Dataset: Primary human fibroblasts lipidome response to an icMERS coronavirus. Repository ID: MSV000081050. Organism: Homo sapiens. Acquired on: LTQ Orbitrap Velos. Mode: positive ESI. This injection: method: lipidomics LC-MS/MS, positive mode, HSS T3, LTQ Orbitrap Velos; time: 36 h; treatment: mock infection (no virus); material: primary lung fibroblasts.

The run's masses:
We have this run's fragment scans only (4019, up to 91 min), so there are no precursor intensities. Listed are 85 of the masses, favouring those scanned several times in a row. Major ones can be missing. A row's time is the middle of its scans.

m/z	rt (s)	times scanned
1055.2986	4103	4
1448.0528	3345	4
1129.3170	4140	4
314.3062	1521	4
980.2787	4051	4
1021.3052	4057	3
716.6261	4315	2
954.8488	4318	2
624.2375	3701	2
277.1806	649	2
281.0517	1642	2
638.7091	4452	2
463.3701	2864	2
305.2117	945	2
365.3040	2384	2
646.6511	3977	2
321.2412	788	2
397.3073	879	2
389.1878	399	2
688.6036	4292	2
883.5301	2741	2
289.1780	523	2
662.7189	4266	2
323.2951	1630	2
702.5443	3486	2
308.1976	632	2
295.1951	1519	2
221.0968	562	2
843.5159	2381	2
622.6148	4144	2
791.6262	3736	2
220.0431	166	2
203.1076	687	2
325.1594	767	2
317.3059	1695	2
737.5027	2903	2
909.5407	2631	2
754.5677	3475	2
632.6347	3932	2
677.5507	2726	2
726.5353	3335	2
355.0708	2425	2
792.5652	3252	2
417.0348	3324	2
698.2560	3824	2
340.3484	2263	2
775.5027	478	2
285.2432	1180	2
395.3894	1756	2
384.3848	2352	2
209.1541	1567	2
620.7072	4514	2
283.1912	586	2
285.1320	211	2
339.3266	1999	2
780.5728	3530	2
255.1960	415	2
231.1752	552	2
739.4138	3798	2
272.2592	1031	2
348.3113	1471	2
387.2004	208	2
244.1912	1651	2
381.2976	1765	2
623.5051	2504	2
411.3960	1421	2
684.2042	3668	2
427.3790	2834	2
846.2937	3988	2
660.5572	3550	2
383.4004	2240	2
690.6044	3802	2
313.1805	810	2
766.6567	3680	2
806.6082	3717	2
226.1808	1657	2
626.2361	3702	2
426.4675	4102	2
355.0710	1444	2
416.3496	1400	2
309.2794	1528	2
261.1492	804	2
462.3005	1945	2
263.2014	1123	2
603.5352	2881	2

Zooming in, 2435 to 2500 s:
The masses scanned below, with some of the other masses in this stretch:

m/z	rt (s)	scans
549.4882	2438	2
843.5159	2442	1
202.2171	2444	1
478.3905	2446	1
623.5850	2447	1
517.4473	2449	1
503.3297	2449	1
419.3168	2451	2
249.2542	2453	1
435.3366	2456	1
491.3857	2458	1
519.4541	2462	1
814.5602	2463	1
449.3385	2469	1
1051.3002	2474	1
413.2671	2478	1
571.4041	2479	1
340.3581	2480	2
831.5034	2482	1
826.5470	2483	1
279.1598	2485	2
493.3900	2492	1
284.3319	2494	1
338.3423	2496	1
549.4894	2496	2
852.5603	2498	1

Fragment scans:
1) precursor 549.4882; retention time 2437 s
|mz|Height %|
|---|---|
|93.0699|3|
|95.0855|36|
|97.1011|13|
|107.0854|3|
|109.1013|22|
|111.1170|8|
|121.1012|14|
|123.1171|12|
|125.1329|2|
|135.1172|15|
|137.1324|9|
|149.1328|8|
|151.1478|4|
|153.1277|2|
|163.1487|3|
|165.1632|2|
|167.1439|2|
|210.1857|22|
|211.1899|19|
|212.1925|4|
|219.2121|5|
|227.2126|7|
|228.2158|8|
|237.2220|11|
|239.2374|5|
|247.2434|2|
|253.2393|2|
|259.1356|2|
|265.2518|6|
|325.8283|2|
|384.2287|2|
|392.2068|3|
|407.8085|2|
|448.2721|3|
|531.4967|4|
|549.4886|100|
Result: Likely formula C35H66O5 ([M+H-H2O]+, ion C35H65O4+). Confidence 0.88. Likely class: Glycerolipids.
Annotated peaks:
93.0699: C7H9+
95.0855: C7H11+
97.1011: C7H13+
107.0854: C8H11+
109.1013: C8H13+
111.1170: C8H15+
121.1012: C9H13+
123.1171: C9H15+
125.1329: C9H17+
135.1172: C10H15+
137.1324: C10H17+
149.1328: C11H17+
151.1478: C11H19+
153.1277: C10H17O+
163.1487: C12H19+
165.1632: C12H21+
167.1439: C11H19O+
219.2121: C16H27+
237.2220: C16H29O+
239.2374: C16H31O+
247.2434: C18H31+
549.4886: C35H65O4+ (precursor)

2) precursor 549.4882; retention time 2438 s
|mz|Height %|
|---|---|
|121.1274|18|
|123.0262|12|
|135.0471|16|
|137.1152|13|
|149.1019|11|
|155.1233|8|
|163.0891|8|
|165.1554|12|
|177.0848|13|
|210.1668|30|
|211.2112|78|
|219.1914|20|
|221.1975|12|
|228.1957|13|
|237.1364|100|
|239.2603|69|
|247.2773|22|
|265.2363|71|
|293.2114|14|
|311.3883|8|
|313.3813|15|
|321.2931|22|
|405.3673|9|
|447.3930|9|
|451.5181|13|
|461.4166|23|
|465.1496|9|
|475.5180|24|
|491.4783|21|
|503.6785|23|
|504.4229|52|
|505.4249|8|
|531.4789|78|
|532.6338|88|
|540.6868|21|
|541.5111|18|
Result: Ion formula C35H65O4+; adduct and structure open. This scan alone may not settle the call. Some main peaks are unassigned, so the spectrum may be mixed.

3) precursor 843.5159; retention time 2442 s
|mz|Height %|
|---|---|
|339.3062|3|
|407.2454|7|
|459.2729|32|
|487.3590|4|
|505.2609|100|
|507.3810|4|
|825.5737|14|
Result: Ion formula probably C46H77NaO10P+. This scan alone may not settle the call.

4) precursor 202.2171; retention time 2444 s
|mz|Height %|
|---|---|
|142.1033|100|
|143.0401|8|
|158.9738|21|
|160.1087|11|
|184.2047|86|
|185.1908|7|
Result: Ion formula probably C12H28NO+. Some main peaks are unassigned, so the spectrum may be mixed.

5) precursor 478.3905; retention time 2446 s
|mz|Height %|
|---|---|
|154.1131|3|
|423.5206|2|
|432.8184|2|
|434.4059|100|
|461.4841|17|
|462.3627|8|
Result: Ion formula probably C29H52NO4+.

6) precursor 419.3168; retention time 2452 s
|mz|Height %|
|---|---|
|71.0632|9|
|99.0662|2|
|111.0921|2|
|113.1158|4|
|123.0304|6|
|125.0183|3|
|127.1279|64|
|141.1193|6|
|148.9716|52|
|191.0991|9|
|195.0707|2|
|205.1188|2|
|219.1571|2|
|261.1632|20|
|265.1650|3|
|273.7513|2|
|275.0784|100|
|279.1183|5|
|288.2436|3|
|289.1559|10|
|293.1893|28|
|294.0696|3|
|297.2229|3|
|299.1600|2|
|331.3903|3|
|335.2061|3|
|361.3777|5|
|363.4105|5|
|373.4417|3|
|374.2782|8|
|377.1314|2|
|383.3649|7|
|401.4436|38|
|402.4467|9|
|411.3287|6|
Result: Ion formula C26H43O4+; adduct and structure open. This scan alone may not settle the call. Some main peaks are unassigned, so the spectrum may be mixed.

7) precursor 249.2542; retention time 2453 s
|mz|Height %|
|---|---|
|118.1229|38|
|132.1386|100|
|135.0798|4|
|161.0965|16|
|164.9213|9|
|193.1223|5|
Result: Low-mass fragments fit 132.1386 C7H18NO+, 118.1229 C6H16NO+. No confident formula. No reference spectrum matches.

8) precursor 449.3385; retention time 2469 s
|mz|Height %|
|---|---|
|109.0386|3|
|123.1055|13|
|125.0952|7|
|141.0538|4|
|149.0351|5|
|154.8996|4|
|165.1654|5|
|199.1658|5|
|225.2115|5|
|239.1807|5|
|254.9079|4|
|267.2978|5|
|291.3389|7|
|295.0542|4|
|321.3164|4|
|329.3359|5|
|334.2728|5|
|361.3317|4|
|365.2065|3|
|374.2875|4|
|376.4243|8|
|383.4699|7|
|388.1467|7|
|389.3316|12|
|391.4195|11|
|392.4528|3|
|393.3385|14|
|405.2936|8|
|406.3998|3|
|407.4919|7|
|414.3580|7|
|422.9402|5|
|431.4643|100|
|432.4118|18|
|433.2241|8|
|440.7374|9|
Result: Ion formula probably C26H45N2O4+. This scan alone may not settle the call. Some main peaks are unassigned, so the spectrum may be mixed.

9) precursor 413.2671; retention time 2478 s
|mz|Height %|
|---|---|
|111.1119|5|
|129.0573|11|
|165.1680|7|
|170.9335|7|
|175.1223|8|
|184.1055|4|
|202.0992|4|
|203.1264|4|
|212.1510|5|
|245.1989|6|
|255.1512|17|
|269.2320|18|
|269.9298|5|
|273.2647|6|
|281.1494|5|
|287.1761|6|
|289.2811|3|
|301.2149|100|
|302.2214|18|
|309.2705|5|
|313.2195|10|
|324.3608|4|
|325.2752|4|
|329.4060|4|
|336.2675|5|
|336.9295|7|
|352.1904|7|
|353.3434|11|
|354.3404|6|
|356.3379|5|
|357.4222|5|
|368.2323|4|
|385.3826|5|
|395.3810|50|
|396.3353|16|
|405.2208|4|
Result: Ion formula probably C24H38NaO4+.

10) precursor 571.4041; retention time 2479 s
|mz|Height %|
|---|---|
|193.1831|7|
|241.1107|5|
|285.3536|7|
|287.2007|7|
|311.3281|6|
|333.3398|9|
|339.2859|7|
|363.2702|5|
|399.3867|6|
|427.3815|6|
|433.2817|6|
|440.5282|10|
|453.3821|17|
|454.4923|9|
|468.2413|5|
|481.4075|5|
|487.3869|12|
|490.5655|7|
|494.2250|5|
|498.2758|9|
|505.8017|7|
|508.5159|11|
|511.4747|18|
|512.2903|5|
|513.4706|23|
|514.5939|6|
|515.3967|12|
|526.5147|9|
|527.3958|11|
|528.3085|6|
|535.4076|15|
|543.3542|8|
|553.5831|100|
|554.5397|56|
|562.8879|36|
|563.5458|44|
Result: Ion formula probably C35H56ClN2O2+. This scan alone may not settle the call. Some main peaks are unassigned, so the spectrum may be mixed.

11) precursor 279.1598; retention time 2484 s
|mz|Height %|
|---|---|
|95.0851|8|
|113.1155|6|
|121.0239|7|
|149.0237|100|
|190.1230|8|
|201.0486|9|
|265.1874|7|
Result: Likely formula C16H22O4 ([M+H]+, ion C16H23O4+). Confidence 0.94. Likely class: Benzene and substituted derivatives.
Annotated peaks:
95.0851: C7H11+
149.0237: C8H5O3+

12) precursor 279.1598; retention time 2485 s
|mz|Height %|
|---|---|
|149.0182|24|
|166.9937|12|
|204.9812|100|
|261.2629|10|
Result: Ion formula C16H23O4+; adduct and structure open. This scan alone may not settle the call. Some main peaks are unassigned, so the spectrum may be mixed.

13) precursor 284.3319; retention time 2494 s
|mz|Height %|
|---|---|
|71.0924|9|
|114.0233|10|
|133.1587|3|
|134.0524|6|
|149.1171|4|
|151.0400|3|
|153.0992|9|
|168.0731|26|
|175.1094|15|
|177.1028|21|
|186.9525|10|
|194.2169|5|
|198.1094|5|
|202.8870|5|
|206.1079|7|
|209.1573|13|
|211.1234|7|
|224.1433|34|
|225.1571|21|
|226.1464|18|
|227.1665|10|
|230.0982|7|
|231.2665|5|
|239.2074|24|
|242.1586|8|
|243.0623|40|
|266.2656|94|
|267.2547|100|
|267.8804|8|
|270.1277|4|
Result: Ion formula probably C19H42N+.

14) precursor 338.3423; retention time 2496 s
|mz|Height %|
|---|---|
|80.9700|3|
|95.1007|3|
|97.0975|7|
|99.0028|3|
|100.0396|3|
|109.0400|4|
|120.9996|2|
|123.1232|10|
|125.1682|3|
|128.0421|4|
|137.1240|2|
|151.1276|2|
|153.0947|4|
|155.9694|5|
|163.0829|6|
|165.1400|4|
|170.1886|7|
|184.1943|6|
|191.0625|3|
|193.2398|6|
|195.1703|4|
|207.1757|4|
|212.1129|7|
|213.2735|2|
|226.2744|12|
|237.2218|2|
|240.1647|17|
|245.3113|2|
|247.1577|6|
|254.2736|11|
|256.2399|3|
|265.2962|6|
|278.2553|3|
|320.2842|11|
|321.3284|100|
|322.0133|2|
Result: Ion formula C22H44NO+; adduct and structure open. This scan alone may not settle the call. Some main peaks are unassigned, so the spectrum may be mixed.

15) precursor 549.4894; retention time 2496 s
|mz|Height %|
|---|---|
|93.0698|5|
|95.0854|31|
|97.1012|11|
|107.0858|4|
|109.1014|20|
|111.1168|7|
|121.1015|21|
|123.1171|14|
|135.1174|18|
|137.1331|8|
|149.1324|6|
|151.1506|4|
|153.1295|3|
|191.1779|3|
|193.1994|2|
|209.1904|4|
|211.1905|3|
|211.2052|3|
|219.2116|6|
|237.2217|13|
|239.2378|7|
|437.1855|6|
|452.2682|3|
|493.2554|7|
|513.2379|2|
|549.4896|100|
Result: Likely formula C35H66O5 ([M+H-H2O]+, ion C35H65O4+). Confidence 0.90. Likely class: Glycerolipids.
Annotated peaks:
93.0698: C7H9+
95.0854: C7H11+
97.1012: C7H13+
107.0858: C8H11+
109.1014: C8H13+
111.1168: C8H15+
121.1015: C9H13+
123.1171: C9H15+
135.1174: C10H15+
137.1331: C10H17+
149.1324: C11H17+
209.1904: C14H25O+
211.2052: C14H27O+
219.2116: C16H27+
237.2217: C16H29O+
239.2378: C16H31O+
549.4896: C35H65O4+ (precursor)

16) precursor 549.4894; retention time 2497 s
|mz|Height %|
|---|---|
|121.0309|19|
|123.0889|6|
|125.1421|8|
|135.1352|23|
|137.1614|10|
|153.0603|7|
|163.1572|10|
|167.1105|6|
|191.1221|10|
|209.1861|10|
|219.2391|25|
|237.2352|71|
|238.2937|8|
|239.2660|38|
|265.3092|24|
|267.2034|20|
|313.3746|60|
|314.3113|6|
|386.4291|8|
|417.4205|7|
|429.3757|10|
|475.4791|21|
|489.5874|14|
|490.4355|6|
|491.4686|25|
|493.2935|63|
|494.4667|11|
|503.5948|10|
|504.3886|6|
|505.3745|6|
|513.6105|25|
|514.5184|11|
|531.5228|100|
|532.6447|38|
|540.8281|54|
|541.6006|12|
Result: Ion formula C35H65O4+; adduct and structure open. This scan alone may not settle the call. Some main peaks are unassigned, so the spectrum may be mixed.

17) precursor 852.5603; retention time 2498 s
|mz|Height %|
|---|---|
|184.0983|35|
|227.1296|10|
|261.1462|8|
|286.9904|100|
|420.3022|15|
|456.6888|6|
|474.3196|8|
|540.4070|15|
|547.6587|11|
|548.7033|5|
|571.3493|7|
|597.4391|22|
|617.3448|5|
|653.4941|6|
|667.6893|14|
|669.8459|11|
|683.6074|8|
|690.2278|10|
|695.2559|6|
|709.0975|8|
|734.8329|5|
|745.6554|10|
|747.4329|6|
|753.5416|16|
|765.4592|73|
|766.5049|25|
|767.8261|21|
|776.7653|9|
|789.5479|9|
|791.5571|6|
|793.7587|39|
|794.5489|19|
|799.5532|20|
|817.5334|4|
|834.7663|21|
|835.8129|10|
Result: Ion formula probably C43H83NO13P+. This ion alone may not settle the call.

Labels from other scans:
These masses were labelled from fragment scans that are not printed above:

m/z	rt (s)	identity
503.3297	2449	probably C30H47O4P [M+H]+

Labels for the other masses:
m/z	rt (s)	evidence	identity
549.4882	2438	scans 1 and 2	probably C35H66O5 [M+H-H2O]+
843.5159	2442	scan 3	tentatively C46H77NaO10P+
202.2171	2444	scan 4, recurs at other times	tentatively C12H28NO+ (the spectrum may be mixed) (perhaps background, or a peak's tail)
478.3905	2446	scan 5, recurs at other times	tentatively C29H52NO4+ (perhaps background, or a peak's tail)
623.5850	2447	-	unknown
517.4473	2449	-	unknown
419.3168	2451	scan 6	probably C26H43O4+ (the spectrum may be mixed)
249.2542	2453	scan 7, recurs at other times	unknown (perhaps background, or a peak's tail)
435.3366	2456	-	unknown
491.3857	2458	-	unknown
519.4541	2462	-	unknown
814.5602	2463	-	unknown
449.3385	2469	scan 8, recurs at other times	tentatively C26H45N2O4+ (the spectrum may be mixed) (perhaps background, or a peak's tail)
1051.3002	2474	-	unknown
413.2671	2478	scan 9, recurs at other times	tentatively C24H38NaO4+ (perhaps background, or a peak's tail)
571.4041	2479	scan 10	tentatively C35H56ClN2O2+ (the spectrum may be mixed)
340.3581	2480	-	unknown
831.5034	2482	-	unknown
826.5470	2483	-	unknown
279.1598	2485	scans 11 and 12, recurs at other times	probably C16H22O4 [M+H]+ (perhaps background, or a peak's tail)
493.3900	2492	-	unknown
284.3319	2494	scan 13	tentatively C19H42N+
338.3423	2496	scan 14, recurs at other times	probably C22H44NO+ (the spectrum may be mixed) (perhaps background, or a peak's tail)
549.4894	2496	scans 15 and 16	probably C35H66O5 [M+H-H2O]+
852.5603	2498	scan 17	tentatively C43H83NO13P+